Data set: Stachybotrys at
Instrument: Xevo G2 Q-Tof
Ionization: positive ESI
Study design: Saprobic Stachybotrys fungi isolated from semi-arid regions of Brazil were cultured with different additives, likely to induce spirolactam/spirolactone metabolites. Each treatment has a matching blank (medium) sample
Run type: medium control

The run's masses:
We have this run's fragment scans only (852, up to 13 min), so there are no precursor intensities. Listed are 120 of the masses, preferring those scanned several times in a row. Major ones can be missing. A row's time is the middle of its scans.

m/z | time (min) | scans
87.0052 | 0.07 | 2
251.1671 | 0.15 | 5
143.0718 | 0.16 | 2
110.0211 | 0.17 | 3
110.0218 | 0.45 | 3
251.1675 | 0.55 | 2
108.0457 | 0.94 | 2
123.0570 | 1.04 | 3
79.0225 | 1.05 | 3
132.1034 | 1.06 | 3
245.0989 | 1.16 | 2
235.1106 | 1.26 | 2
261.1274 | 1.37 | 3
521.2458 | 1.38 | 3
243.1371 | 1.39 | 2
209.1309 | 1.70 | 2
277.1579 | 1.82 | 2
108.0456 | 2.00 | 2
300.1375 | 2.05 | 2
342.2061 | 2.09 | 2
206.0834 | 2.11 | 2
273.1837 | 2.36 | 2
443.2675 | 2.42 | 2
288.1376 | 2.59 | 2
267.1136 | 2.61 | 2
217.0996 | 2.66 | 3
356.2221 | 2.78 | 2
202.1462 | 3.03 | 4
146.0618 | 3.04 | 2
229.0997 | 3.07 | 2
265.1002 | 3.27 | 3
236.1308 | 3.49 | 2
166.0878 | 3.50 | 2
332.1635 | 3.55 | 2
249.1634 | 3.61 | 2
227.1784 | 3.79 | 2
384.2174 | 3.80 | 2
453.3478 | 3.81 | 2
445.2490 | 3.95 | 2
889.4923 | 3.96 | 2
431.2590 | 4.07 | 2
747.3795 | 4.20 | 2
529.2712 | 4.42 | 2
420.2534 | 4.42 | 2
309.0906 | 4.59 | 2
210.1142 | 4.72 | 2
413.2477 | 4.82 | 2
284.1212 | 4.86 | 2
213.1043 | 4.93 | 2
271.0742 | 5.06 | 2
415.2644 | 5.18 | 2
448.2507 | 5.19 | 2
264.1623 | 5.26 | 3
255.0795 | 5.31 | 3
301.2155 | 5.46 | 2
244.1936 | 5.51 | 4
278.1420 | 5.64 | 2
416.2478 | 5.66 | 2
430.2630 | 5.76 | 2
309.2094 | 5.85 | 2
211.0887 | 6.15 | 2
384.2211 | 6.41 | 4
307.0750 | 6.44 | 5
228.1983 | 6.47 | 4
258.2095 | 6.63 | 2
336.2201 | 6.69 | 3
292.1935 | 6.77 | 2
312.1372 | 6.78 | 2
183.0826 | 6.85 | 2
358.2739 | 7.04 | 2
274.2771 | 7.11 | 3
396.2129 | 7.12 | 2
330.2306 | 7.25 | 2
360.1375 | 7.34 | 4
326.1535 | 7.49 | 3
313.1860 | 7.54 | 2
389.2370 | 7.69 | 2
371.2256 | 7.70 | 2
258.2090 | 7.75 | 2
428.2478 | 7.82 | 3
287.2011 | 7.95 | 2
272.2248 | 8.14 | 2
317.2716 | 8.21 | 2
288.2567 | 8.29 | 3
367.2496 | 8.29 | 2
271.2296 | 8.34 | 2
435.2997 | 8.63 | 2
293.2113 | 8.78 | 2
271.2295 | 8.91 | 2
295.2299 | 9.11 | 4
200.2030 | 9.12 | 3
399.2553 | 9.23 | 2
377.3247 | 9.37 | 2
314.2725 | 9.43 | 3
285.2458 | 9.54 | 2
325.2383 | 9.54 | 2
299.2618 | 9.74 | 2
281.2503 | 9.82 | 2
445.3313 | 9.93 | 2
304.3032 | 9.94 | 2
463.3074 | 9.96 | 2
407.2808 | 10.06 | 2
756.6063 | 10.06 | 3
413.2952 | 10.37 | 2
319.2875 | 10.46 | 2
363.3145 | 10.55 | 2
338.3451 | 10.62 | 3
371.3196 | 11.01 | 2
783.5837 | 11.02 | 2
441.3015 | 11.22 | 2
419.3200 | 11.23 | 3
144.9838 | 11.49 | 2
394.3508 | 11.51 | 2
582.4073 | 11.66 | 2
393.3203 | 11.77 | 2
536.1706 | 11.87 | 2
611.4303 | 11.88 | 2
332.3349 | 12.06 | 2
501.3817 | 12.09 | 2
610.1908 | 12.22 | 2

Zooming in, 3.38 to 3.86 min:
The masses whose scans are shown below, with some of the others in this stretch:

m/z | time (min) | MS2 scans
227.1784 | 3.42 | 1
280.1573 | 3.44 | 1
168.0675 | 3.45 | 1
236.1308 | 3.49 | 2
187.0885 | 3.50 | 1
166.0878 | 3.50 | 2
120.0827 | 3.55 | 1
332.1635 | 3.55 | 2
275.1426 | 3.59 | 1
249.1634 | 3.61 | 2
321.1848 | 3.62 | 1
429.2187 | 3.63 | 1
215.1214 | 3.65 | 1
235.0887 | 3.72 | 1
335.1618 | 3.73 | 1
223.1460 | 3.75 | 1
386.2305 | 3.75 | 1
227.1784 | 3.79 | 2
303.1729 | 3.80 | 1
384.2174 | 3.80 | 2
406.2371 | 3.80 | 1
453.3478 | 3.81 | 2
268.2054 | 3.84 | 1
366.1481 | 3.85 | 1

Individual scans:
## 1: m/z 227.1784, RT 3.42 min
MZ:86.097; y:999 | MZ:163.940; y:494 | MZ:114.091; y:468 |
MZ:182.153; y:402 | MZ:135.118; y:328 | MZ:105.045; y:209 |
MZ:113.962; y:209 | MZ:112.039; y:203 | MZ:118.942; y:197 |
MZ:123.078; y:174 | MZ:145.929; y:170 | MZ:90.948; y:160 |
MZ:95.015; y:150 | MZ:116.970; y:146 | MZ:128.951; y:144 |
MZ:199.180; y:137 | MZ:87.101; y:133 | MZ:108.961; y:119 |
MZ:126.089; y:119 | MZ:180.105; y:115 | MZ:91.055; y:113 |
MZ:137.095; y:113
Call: Precursor loses CH3NO to 182.153.

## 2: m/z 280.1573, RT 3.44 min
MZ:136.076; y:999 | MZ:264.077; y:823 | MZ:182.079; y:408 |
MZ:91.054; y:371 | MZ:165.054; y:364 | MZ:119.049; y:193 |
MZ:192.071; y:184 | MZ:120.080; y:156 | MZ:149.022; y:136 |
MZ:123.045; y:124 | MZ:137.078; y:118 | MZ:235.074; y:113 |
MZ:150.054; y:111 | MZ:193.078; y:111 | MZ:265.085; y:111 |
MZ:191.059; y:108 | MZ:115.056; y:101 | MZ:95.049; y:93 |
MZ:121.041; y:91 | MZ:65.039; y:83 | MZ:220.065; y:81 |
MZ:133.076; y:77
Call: Assigned ions: 165.054 C9H9O3+, 150.054 C8H8NO2+, 136.076 C8H10NO+, 120.080 C8H10N+, 119.049 C8H7O+, 91.054 C7H7+. Composition C15H22NO4+; not identified further.

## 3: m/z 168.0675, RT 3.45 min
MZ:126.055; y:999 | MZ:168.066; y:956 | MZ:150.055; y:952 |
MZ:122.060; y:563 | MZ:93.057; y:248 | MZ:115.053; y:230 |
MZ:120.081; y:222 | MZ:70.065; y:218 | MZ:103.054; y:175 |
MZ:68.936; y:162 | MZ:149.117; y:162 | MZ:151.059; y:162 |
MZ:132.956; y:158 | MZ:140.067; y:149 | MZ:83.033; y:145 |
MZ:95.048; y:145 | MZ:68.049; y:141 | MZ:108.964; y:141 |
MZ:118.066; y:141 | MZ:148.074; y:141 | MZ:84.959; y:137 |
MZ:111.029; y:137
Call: Precursor loses H2O to 150.055, C2H2O to 126.055, CH2O2 to 122.060. Likely formula C8H9NO3 ([M+H]+, ion C8H10NO3+).

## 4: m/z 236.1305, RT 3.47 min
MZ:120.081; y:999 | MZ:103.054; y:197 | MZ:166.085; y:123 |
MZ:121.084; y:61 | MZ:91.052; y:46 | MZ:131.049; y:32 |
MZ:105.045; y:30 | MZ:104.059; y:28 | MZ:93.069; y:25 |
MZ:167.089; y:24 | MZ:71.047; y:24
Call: Assigned product ions: 166.085 C9H12NO2+, 120.081 C8H10N+, 103.054 C8H7+. Tentatively Phe-C4:0, CCCC(=O)NC(Cc1ccccc1)C(=O)O (C13H17NO3, [M+H]+).
Possible structures for C13H17NO3 [M+H]+ (probability):
- Phe-C4:0, CCCC(=O)NC(Cc1ccccc1)C(=O)O (0.56)
- 2-(2-methylpropanoylamino)-3-phenylpropanoic acid, CC(C)C(=O)NC(Cc1ccccc1)C(=O)O (0.06)
- not listed (0.38)

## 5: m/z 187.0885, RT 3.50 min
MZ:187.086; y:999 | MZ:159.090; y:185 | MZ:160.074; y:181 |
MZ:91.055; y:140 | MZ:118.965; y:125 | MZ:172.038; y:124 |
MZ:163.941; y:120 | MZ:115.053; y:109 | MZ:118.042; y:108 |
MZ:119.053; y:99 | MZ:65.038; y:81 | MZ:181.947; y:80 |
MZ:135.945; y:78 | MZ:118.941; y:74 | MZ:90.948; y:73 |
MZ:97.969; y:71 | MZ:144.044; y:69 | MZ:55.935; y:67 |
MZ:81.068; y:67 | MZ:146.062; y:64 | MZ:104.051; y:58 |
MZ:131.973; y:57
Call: Precursor loses HCN to 160.074, CO to 159.090. Tentative composition C11H11N2O+.

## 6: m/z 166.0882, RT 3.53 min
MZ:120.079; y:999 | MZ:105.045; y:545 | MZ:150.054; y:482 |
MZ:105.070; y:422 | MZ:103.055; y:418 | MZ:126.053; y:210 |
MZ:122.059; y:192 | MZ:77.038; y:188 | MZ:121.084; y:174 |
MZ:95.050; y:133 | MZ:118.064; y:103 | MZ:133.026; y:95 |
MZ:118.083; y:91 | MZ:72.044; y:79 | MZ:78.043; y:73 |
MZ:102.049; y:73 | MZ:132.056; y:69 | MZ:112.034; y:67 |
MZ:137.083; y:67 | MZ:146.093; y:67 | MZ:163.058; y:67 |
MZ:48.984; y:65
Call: Likely formula C9H11NO2 ([M+H]+, ion C9H12NO2+).

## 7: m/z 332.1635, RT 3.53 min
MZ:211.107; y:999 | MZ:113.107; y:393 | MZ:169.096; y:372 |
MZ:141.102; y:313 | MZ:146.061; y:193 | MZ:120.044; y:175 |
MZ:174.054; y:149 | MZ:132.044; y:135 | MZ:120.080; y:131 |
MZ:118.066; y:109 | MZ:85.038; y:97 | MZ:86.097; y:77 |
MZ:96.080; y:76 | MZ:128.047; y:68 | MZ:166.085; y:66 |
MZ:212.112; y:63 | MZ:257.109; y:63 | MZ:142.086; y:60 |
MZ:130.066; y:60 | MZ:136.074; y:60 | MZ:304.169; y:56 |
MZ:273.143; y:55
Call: Peaks explained: 211.107 C10H15N2O3+, 169.096 C8H13N2O2+, 141.102 C7H13N2O+, 113.107 C6H13N2+. Tentative composition C17H22N3O4+.

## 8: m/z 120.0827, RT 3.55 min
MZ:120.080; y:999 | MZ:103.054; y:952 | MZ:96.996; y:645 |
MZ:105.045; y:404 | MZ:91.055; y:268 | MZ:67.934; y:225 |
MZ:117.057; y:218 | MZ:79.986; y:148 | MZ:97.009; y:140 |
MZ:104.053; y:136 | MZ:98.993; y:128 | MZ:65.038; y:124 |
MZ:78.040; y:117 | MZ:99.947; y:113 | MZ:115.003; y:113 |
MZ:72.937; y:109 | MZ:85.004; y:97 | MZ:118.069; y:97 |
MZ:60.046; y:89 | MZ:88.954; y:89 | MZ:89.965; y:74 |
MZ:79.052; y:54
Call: Precursor loses NH3 to 103.054. Tentative composition C8H10N+. May be an in-source fragment.

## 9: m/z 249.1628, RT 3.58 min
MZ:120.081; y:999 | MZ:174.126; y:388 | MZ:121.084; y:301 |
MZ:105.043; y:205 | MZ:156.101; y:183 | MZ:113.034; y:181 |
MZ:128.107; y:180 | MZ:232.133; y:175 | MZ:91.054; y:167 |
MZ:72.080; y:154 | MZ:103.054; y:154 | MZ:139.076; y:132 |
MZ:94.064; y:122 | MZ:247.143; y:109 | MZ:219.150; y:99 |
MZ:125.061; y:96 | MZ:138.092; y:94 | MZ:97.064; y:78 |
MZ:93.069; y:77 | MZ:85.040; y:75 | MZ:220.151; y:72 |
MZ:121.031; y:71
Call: Precursor loses NH3 to 232.133. Fragments: 156.101 C8H14NO2+, 120.081 C8H10N+, 113.034 C4H5N2O2+. Tentative composition C14H21N2O2+.

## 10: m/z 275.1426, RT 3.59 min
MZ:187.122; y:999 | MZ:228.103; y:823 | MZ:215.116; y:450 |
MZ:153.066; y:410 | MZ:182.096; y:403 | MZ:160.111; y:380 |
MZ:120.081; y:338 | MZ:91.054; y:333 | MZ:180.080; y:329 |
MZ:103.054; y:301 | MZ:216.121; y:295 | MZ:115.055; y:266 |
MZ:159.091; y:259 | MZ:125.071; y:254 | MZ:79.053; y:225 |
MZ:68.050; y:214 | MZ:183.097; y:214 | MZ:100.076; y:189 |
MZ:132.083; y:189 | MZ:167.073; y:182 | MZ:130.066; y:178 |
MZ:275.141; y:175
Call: By mass alone: 115.055 C9H7+, 103.054 C8H7+, 91.054 C7H7+, 79.053 C6H7+, 68.050 C4H6N+. Ranked ion formulas (unconfirmed): C15H19N2O3+ 0.23.

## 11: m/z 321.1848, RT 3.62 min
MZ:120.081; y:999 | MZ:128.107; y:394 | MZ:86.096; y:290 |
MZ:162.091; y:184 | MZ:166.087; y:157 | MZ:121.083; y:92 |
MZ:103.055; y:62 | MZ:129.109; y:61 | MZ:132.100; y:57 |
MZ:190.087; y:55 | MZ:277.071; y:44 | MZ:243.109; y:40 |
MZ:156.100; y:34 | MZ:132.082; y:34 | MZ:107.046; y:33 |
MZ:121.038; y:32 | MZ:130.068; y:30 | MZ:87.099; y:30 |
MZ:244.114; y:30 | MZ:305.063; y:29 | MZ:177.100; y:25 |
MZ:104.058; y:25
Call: Likely formula C17H24N2O4 ([M+H]+, ion C17H25N2O4+). A better scan would help confirm this.
Possible structures for C17H24N2O4 [M+H]+ (probability):
- CC(=O)NC(Cc1ccccc1)C(=O)NC(CC(C)C)C(=O)O (0.13)
- CC(=O)NC(CC(C)C)C(=O)NC(Cc1ccccc1)C(=O)O (0.11)
- 2-[[(2S)-2-acetamido-3-phenylpropanoyl]amino]hexanoic acid, CCCCC(NC(=O)C(Cc1ccccc1)NC(C)=O)C(=O)O (0.04)
- not listed (0.72)

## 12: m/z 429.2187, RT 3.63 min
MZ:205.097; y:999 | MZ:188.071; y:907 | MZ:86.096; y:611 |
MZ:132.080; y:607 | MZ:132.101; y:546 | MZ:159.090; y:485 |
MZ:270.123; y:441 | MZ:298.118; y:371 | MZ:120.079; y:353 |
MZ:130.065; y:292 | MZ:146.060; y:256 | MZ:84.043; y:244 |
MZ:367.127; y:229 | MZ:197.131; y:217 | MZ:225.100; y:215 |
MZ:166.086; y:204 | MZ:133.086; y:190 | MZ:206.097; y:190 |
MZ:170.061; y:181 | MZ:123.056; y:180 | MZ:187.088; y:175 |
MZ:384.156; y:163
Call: Precursor loses C2H7N to 384.156. Tentative composition C22H29N4O5+.

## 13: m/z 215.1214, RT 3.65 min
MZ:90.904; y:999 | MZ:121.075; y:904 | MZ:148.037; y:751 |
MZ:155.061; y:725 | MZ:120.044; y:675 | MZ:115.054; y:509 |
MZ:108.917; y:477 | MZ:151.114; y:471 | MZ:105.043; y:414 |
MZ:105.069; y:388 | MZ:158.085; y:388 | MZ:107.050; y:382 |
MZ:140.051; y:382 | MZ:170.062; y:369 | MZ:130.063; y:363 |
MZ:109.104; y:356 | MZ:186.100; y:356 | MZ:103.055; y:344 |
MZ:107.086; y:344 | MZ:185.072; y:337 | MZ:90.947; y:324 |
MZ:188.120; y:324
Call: Precursor loses C2H7N to 170.062. Tentative composition C13H15N2O+. This spectrum alone may not be enough to confirm it.

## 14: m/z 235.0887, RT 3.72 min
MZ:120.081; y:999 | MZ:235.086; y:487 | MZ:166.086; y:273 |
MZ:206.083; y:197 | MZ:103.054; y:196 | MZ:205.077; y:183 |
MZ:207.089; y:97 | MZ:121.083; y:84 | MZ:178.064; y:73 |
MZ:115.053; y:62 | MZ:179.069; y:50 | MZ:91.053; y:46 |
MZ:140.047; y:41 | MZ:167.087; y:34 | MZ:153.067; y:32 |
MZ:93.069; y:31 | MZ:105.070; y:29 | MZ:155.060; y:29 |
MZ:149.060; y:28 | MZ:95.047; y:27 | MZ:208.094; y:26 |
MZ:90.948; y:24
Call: By mass alone: 120.081 C8H10N+, 103.054 C8H7+. Ranked ion formulas (unconfirmed): C15H11N2O+ 0.77. The first would be C15H10N2O as [M+H]+.

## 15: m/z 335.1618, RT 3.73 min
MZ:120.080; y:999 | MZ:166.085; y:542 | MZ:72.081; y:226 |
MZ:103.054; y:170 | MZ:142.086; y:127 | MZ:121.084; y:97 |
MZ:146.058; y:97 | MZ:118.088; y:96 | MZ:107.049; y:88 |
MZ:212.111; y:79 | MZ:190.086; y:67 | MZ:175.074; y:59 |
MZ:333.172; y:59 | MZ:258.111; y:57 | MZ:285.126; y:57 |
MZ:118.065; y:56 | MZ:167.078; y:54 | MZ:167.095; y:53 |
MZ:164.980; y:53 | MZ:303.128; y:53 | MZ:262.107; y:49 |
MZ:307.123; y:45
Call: Tentative composition C17H23N2O5+. A better scan would help confirm this.

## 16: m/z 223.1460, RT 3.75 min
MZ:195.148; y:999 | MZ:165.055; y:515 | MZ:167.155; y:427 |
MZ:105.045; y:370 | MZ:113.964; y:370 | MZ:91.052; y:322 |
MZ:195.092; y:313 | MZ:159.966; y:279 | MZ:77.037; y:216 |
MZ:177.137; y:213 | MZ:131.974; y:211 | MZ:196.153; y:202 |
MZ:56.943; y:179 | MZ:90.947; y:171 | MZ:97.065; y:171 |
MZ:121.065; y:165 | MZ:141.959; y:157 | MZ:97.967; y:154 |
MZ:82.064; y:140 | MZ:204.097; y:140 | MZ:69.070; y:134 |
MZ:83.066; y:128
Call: Precursor loses CO to 195.148, CH2O2 to 177.137. Assigned ions: 195.148 C11H19N2O+, 177.137 C11H17N2+, 167.155 C10H19N2+, 121.065 C8H9O+, 105.045 C6H5N2+, 97.065 C6H9O+. Tentative composition C12H19N2O2+. Much of the strong signal is not assigned to this ion.

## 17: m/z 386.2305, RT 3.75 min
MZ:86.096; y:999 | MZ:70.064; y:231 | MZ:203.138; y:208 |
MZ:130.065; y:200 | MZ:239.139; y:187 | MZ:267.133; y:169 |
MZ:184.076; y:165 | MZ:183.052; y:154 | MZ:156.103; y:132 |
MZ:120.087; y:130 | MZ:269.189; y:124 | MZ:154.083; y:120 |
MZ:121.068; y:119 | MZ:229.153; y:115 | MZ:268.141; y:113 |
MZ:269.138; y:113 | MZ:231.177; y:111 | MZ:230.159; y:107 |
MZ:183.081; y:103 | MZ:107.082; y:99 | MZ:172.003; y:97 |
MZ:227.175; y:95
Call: By mass alone: 130.065 C9H8N+, 86.096 C5H12N+, 70.064 C4H8N+.

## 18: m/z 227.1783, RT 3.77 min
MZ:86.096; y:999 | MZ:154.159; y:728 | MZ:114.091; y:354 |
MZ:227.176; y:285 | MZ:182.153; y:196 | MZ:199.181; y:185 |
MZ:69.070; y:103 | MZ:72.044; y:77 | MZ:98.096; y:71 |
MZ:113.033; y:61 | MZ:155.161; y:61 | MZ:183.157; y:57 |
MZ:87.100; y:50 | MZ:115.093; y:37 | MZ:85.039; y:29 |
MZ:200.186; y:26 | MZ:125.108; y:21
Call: Composition C12H23N2O2+; not identified further.

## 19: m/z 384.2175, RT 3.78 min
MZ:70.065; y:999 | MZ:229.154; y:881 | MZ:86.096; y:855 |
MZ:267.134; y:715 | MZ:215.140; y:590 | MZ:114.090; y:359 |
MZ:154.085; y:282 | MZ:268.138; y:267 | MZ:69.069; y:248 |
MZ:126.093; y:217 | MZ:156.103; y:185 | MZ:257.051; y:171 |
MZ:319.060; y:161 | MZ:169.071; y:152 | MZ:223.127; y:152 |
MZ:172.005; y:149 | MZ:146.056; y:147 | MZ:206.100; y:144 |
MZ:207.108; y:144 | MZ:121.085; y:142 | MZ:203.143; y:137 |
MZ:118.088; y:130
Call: Tentative composition C18H30N3O6+. This spectrum alone may not be enough to confirm it.

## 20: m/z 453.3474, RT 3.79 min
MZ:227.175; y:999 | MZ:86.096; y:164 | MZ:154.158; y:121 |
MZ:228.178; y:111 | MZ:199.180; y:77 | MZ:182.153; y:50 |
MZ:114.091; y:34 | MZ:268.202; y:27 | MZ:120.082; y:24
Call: Composition C24H45N4O4+; not identified further.

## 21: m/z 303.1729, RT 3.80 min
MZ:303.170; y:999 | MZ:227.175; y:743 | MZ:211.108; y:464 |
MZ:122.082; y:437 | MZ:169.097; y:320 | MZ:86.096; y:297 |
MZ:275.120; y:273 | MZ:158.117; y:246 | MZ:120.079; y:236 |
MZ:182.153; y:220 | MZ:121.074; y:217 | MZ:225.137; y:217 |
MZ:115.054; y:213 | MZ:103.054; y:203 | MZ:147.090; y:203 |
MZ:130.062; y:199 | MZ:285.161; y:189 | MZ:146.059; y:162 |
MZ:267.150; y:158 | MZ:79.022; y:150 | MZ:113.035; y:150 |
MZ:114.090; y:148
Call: Peaks explained: 225.137 C15H17N2+, 211.108 C10H15N2O3+, 182.153 C11H20NO+, 169.097 C8H13N2O2+, 158.117 C8H16NO2+, 86.096 C5H12N+. Likely formula C17H22N2O3 ([M+H]+, ion C17H23N2O3+).

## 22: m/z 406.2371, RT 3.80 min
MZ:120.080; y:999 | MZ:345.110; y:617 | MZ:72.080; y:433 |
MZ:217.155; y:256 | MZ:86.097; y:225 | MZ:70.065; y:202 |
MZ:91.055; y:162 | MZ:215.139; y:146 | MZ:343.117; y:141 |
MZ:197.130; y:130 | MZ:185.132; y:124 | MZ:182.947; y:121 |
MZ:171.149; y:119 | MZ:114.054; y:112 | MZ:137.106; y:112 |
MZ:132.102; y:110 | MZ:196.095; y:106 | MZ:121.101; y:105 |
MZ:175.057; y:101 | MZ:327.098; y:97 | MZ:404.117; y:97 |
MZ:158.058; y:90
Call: By mass alone: 120.080 C8H10N+, 91.055 C7H7+, 86.097 C5H12N+, 72.080 C4H10N+, 70.065 C4H8N+.

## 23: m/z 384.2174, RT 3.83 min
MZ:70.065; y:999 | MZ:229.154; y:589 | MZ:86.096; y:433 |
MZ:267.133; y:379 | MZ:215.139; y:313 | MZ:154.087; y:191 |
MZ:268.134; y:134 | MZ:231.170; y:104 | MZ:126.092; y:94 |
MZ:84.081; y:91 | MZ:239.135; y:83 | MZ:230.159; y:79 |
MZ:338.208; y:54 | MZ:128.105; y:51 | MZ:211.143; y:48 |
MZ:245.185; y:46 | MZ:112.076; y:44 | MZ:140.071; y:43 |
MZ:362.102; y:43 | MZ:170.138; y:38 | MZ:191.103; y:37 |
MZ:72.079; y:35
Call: Tentative composition C18H30N3O6+. This spectrum alone may not be enough to confirm it.

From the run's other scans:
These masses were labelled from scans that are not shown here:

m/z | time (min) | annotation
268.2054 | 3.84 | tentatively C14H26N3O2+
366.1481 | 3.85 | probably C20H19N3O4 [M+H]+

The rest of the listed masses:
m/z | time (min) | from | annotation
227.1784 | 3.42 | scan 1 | not assigned
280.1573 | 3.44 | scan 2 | probably C15H22NO4+
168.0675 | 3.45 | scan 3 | probably C8H9NO3 [M+H]+
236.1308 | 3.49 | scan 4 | tentatively Phe-C4:0, C13H17NO3 [M+H]+
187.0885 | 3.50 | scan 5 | tentatively C11H11N2O+
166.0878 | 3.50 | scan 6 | probably C9H11NO2 [M+H]+
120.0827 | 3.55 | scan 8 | tentatively C8H10N+
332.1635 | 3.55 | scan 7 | tentatively C17H22N3O4+
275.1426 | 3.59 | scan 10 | not assigned
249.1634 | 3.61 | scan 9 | tentatively C14H21N2O2+
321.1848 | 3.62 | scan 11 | probably C17H24N2O4 [M+H]+
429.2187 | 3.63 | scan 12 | tentatively C22H29N4O5+
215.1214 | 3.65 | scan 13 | tentatively C13H15N2O+
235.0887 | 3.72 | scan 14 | not assigned
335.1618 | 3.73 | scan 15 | tentatively C17H23N2O5+
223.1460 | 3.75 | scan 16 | tentatively C12H19N2O2+ (the spectrum may be mixed)
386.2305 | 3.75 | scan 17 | not assigned
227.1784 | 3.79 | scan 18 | C12H23N2O2+
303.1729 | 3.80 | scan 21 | probably C17H22N2O3 [M+H]+
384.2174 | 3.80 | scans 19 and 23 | tentatively C18H30N3O6+
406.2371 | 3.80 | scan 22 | not assigned
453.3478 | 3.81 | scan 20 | C24H45N4O4+